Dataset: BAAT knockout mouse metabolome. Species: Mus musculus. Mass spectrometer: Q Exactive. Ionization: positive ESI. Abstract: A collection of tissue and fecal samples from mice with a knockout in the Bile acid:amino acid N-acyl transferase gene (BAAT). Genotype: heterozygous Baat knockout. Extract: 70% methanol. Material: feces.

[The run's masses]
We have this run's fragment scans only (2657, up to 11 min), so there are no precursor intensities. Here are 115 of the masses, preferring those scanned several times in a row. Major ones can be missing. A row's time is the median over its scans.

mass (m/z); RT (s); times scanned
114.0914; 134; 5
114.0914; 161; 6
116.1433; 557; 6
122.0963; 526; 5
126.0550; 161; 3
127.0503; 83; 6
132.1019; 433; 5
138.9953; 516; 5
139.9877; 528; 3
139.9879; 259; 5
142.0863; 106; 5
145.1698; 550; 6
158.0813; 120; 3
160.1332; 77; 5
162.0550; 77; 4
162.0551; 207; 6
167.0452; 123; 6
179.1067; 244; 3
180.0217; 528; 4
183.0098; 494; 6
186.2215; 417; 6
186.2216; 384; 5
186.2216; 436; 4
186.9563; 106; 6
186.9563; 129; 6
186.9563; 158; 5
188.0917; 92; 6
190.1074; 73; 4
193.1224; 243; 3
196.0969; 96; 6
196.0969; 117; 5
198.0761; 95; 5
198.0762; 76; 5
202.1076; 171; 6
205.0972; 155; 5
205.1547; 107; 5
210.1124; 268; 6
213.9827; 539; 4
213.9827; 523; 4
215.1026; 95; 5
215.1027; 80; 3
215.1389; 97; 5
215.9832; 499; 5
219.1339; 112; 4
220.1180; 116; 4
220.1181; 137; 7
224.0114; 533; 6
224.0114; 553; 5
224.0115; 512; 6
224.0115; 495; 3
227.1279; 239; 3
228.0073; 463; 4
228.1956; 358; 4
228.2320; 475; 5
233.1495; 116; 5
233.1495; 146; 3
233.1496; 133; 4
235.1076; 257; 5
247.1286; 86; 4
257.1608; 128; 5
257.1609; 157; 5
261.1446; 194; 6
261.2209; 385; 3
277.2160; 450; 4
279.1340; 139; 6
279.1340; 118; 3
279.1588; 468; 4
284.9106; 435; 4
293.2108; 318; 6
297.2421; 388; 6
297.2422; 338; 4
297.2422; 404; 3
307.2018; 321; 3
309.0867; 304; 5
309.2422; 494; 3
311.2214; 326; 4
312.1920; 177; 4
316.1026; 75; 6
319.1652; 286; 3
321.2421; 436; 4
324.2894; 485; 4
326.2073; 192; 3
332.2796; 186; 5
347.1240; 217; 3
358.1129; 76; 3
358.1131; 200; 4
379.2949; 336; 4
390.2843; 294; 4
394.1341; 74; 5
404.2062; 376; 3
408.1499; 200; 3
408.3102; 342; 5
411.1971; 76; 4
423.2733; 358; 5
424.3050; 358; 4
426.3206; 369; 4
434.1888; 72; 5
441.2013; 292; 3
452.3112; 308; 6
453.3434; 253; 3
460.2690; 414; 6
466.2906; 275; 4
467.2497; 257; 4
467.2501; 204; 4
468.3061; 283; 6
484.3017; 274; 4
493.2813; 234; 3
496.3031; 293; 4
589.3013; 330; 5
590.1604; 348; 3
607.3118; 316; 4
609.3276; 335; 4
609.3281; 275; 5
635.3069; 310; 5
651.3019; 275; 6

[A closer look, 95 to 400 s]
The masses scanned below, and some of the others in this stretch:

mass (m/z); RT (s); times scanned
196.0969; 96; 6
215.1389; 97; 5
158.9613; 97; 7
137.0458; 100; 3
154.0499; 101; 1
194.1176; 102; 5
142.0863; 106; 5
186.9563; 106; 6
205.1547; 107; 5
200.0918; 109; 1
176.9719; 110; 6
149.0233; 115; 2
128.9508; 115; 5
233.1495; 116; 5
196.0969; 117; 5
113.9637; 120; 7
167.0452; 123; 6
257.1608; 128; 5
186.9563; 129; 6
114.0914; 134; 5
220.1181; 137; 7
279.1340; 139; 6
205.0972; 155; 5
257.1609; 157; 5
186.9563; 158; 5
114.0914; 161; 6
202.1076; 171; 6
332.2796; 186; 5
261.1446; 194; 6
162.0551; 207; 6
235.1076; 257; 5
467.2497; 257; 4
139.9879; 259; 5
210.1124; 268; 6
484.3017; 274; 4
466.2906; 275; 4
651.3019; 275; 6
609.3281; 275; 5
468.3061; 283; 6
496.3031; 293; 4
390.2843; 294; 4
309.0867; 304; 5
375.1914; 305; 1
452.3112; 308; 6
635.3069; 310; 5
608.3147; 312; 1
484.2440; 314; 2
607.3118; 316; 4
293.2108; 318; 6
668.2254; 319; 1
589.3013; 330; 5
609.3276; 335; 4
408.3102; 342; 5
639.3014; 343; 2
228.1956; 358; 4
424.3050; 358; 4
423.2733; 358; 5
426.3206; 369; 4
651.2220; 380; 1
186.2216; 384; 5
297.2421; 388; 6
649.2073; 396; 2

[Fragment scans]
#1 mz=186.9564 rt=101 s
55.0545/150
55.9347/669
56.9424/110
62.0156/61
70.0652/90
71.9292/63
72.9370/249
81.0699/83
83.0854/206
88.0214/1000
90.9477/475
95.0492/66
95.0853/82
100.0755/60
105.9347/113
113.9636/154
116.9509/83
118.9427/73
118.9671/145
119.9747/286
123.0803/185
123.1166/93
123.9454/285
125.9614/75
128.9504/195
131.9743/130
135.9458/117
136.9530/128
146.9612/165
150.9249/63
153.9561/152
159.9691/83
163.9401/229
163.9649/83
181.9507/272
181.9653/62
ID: Reads as inorganic or metal-containing ion. Estimated probability 0.80.

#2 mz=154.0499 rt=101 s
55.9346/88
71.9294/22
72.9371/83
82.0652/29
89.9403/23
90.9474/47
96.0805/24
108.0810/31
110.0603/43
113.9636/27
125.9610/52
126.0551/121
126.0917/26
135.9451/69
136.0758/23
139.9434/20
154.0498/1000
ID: Likely formula C7H7NO3 ([M+H]+, ion C7H8NO3+).

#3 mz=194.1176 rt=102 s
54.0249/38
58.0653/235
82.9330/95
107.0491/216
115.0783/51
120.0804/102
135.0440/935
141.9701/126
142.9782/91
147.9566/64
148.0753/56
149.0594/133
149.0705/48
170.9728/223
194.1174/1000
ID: Tentatively (4-carboxyphenyl)methyl-trimethylazanium, C[N+](C)(C)Cc1ccc(C(=O)O)cc1 (C11H16NO2, [M]+). Estimated probability 0.52.
Assigned peaks:
- 58.0653: C3H8N+
- 107.0491: C7H7O+
- 120.0804: C8H10N+
- 135.0440: C8H7O2+
- 148.0753: C9H10NO+
- 149.0594: C9H9O2+
- 194.1174: precursor
Structure candidates for C11H16NO2 [M]+, most likely first:
- (4-carboxyphenyl)methyl-trimethylazanium, C[N+](C)(C)Cc1ccc(C(=O)O)cc1 0.52
- (3-carboxyphenyl)methyl-trimethylazanium, C[N+](C)(C)Cc1cccc(C(=O)O)c1 0.06
- none of these 0.42

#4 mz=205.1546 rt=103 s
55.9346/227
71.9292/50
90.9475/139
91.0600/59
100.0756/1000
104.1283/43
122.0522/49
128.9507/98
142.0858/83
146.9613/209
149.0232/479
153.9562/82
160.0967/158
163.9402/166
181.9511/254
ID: Tentative composition C9H21N2O3+. Some main peaks are unassigned, so the spectrum may be mixed.

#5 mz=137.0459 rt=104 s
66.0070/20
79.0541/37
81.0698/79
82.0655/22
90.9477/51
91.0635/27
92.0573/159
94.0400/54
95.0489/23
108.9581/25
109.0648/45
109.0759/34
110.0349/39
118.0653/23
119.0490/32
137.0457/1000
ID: Composition C5H5N4O+; not identified further. This scan alone may not settle the call.

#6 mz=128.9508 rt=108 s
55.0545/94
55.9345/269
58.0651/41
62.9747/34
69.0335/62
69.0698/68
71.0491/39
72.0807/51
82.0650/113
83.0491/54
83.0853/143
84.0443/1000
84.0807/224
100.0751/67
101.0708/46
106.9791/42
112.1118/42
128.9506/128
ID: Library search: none. No confident formula.

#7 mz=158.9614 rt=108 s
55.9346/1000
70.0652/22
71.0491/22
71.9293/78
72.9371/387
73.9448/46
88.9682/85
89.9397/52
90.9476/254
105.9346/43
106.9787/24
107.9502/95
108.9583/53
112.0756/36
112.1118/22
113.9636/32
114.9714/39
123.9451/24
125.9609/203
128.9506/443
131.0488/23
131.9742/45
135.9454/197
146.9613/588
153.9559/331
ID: Reads as salt cluster ion. Estimated probability 0.80.

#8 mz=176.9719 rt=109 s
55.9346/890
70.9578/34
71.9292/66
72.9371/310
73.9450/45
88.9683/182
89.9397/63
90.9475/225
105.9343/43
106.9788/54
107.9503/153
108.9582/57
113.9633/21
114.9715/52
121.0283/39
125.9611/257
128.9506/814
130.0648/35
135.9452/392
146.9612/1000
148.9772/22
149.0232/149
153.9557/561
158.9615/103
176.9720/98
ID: Reads as inorganic or metal-containing ion. Estimated probability 0.80.

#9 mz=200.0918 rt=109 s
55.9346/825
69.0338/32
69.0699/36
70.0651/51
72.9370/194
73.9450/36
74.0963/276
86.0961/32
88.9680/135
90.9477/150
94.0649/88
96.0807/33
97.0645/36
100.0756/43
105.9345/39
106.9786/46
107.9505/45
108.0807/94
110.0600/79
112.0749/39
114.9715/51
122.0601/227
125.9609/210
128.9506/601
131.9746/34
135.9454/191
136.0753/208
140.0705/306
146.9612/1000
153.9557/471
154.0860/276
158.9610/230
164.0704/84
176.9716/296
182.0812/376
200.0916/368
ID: Composition C9H14NO4+; not identified further. This scan alone may not settle the call. Some main peaks are unassigned, so the spectrum may be mixed.

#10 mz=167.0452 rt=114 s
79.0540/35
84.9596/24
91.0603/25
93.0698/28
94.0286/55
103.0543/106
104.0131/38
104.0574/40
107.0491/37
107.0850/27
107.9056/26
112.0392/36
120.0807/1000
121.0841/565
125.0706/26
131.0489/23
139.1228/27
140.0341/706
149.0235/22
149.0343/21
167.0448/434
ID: Tentative composition C7H7N2O3+. Some main peaks are unassigned, so the spectrum may be mixed.

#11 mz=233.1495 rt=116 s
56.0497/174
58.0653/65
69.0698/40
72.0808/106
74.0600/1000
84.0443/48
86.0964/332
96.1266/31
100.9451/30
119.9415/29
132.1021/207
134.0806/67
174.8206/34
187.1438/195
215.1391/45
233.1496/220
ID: Likely formula C10H20N2O4 ([M+H]+, ion C10H21N2O4+). Estimated probability 0.98. Likely class: Carboxylic acids and derivatives.
Assigned peaks:
- 56.0497: C3H6N+
- 58.0653: C3H8N+
- 72.0808: C4H10N+
- 74.0600: C3H8NO+
- 84.0443: C4H6NO+
- 86.0964: C5H12N+
- 132.1021: C6H14NO2+
- 134.0806: C5H12NO3+
- 187.1438: C9H19N2O2+
- 215.1391: C10H19N2O3+
- 233.1496: precursor

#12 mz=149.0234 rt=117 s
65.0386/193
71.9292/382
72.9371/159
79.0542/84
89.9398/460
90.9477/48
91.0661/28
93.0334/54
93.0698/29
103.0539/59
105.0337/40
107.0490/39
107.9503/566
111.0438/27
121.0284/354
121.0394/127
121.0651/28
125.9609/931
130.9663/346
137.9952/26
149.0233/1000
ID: Tentative composition C8H5O3+. May be an in-source fragment.

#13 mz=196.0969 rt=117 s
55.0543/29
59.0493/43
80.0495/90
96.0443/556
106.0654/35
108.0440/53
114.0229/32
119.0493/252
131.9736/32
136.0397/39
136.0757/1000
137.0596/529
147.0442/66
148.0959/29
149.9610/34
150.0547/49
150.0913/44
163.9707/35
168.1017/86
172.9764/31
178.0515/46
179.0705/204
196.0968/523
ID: Likely Tyrosine methyl ester, COC(=O)C(N)Cc1ccc(O)cc1 (C10H13NO3, [M+H]+). Estimated probability 0.85. Likely class: Carboxylic acids and derivatives.
Assigned peaks:
- 59.0493: C3H7O+
- 80.0495: C5H6N+
- 96.0443: C5H6NO+
- 108.0440: C6H6NO+
- 119.0493: C8H7O+
- 136.0757: C8H10NO+ tyrosine immonium
- 137.0596: C8H9O2+
- 147.0442: C9H7O2+
- 150.0547: C8H8NO2+
- 150.0913: C9H12NO+
- 168.1017: C9H14NO2+
- 179.0705: C10H11O3+
- 196.0968: precursor
Structure candidates for C10H13NO3 [M+H]+, most likely first:
- Tyrosine methyl ester, COC(=O)C(N)Cc1ccc(O)cc1 0.85
- none of these 0.15

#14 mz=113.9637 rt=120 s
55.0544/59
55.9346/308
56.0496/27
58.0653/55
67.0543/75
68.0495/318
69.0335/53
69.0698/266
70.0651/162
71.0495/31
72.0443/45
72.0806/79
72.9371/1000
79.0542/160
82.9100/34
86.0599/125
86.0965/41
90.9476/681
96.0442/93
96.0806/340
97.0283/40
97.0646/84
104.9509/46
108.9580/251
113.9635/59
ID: Likely iron adduct ion: FeC2H4NO+. Estimated probability 0.97.

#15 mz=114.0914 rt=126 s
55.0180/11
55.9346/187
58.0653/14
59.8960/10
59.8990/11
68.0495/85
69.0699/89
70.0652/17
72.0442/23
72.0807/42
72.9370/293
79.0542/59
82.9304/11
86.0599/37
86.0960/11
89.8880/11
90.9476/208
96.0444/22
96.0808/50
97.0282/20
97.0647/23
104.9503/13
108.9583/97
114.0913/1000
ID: Likely formula C6H11NO ([M+H]+, ion C6H12NO+).

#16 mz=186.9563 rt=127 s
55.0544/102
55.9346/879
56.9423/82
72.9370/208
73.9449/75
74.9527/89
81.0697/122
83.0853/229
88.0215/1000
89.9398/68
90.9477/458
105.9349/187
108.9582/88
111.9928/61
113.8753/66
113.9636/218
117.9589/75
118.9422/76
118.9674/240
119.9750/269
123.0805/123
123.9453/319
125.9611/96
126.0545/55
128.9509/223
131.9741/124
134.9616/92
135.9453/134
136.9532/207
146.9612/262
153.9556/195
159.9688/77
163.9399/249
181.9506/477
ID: Reads as inorganic or metal-containing ion. Estimated probability 0.80.

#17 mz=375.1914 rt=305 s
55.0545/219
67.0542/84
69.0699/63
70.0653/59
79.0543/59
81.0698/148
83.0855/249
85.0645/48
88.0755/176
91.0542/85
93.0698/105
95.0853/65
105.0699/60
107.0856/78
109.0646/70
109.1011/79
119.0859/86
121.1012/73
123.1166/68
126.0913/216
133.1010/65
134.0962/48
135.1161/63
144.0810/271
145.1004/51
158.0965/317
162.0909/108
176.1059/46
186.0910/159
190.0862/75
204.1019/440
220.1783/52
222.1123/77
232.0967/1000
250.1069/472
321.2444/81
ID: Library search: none. Tentative formulas, best first: C20H27N2O5+ 0.71. Assuming C20H27N2O5+: fragments: 250.1069 C13H16NO4+, 232.0967 C13H14NO3+, 222.1123 C12H16NO3+, 204.1019 C12H14NO2+, 190.0862 C11H12NO2+, 186.0910 C12H12NO+, 176.1059 C11H14NO+, 162.0909 C10H12NO+, 158.0965 C11H12N+, 145.1004 C11H13+, 144.0810 C10H10N+, 135.1161 C10H15+, 134.0962 C9H12N+, 133.1010 C10H13+, 126.0913 C7H12NO+, 123.1166 C9H15+, 121.1012 C9H13+, 119.0859 C9H11+, 109.1011 C8H13+, 109.0646 C7H9O+, 107.0856 C8H11+, 105.0699 C8H9+, 95.0853 C7H11+, 93.0698 C7H9+, 91.0542 C7H7+, 88.0755 C4H10NO+, 85.0645 C5H9O+, 83.0855 C6H11+, 81.0698 C6H9+, 79.0543 C6H7+, 70.0653 C4H8N+, 69.0699 C5H9+, 67.0542 C5H7+, 55.0545 C4H7+.

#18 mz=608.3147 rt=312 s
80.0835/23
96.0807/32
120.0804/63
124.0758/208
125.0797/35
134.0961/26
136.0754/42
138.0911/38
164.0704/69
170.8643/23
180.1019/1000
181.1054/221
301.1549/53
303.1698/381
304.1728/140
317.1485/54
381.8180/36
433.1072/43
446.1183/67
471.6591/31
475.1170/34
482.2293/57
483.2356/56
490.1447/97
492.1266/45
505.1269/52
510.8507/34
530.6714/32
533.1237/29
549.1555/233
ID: Tentative composition C33H43N4O7+. What was isolated is the M+1 isotope of that ion. Estimated probability 0.73.

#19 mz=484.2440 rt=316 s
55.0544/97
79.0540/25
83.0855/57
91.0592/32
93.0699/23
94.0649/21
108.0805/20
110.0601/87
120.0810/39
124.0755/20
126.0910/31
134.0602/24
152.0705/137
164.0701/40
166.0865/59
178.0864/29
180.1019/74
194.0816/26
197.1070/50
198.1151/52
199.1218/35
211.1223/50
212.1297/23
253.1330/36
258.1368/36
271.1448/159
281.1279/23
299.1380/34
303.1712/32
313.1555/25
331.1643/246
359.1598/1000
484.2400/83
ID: Likely formula C26H33N3O6 ([M+H]+, ion C26H34N3O6+). Estimated probability 0.88. Likely class: Tetrapyrroles and derivatives.
Assigned peaks:
- 55.0544: C4H7+
- 83.0855: C6H11+
- 110.0601: C6H8NO+
- 152.0705: C8H10NO2+
- 166.0865: C9H12NO2+
- 180.1019: C10H14NO2+
- 197.1070: C13H13N2+
- 211.1223: C14H15N2+
- 271.1448: C16H19N2O2+
- 331.1643: C18H23N2O4+
- 359.1598: C19H23N2O5+
- 484.2400: precursor

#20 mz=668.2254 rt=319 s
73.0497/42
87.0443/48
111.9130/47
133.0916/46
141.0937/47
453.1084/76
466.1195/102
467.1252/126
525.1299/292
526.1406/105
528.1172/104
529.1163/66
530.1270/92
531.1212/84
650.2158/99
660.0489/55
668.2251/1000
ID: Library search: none. No confident formula. Mass differences fit H2O to 650.2158. Low-mass fragments fit 87.0443 C4H7O2+.

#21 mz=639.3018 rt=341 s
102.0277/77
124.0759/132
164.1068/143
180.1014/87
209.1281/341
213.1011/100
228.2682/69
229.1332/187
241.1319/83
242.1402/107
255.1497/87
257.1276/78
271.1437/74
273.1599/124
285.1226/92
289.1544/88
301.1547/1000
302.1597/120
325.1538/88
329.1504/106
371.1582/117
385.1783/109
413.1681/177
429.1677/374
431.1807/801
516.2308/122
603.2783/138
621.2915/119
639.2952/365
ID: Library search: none. No confident formula. Mass differences fit H2O to 621.2915. Low-mass fragments fit 164.1068 C10H14NO+, 124.0759 C7H10NO+.

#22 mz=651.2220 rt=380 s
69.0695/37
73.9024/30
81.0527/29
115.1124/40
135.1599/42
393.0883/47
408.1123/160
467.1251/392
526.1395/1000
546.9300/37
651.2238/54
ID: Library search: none. Tentative formulas, best first: C24H40N2NaO17+ 0.15.

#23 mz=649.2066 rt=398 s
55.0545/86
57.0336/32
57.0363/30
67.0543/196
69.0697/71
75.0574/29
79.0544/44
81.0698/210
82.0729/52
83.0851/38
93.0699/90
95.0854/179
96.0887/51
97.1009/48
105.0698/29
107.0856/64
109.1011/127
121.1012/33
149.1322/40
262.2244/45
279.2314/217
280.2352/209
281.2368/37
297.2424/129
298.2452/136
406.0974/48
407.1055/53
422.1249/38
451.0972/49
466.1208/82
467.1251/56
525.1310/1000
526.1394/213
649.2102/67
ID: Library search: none. No confident formula. Low-mass fragments fit 109.1011 C8H13+, 107.0856 C8H11+, 95.0854 C7H11+, 93.0699 C7H9+, 81.0698 C6H9+, 69.0697 C5H9+, 67.0543 C5H7+, 55.0545 C4H7+.

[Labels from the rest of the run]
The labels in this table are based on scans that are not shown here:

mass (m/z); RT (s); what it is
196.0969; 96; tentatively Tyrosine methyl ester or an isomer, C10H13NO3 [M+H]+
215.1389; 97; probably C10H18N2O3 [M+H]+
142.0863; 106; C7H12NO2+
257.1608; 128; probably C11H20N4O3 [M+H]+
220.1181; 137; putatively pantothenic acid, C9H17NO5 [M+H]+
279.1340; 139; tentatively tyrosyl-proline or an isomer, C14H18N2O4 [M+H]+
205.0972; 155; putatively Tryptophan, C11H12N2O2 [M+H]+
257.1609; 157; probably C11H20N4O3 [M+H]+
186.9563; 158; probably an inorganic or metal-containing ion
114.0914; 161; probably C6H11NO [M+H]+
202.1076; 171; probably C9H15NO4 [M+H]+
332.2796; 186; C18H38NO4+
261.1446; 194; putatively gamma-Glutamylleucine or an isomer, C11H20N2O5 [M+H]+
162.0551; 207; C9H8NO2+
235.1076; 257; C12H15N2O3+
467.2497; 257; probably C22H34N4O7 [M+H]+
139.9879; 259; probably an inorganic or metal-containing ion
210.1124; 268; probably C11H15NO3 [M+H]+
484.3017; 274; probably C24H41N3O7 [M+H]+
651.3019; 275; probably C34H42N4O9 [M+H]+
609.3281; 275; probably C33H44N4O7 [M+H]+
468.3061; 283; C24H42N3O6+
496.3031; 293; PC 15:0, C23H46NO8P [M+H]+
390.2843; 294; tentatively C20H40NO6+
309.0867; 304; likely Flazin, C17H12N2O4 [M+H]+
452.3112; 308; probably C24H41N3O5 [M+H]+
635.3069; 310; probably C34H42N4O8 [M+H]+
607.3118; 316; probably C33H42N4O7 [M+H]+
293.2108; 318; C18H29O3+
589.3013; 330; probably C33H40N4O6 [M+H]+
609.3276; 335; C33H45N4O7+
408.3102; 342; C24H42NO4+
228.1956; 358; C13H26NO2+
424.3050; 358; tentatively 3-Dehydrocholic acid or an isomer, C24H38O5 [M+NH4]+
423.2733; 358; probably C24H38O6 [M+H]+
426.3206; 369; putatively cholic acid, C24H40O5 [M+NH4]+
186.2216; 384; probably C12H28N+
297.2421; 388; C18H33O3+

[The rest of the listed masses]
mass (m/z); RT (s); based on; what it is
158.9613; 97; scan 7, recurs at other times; probably a salt cluster ion (perhaps background, or a peak's tail)
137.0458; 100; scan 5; probably C5H5N4O+
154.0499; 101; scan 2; probably C7H7NO3 [M+H]+
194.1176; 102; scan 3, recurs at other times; tentatively (4-carboxyphenyl)methyl-trimethylazanium, C11H16NO2 [M]+, usually a lab contaminant (perhaps background, or a peak's tail)
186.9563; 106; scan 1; probably an inorganic or metal-containing ion
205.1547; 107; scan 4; tentatively C9H21N2O3+ (the spectrum may be mixed)
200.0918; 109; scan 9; probably C9H14NO4+ (the spectrum may be mixed)
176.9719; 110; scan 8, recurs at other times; probably an inorganic or metal-containing ion (perhaps background, or a peak's tail)
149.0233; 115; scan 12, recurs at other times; tentatively C8H5O3+ (perhaps background, or a peak's tail)
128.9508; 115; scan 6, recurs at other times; unknown (perhaps background, or a peak's tail)
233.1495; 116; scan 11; probably C10H20N2O4 [M+H]+
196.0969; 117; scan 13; likely Tyrosine methyl ester, C10H13NO3 [M+H]+
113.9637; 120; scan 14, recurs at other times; probably an iron adduct ion (perhaps background, or a peak's tail)
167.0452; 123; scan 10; tentatively C7H7N2O3+ (the spectrum may be mixed)
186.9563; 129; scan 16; probably an inorganic or metal-containing ion
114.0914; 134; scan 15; probably C6H11NO [M+H]+
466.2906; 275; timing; probably [M+H-H2O]+ of the molecule that gives 484.3017 (C24H41N3O7)
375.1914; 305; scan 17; unknown
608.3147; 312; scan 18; perhaps an isotope peak of C33H43N4O7+
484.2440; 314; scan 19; probably C26H33N3O6 [M+H]+
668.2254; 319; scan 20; unknown
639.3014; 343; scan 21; unknown
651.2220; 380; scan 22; unknown
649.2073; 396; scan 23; unknown

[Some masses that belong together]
- At 274 s, 2 masses probably come from one molecule, C24H41N3O7: 484.3017 [M+H]+ and 466.2906 [M+H-H2O]+.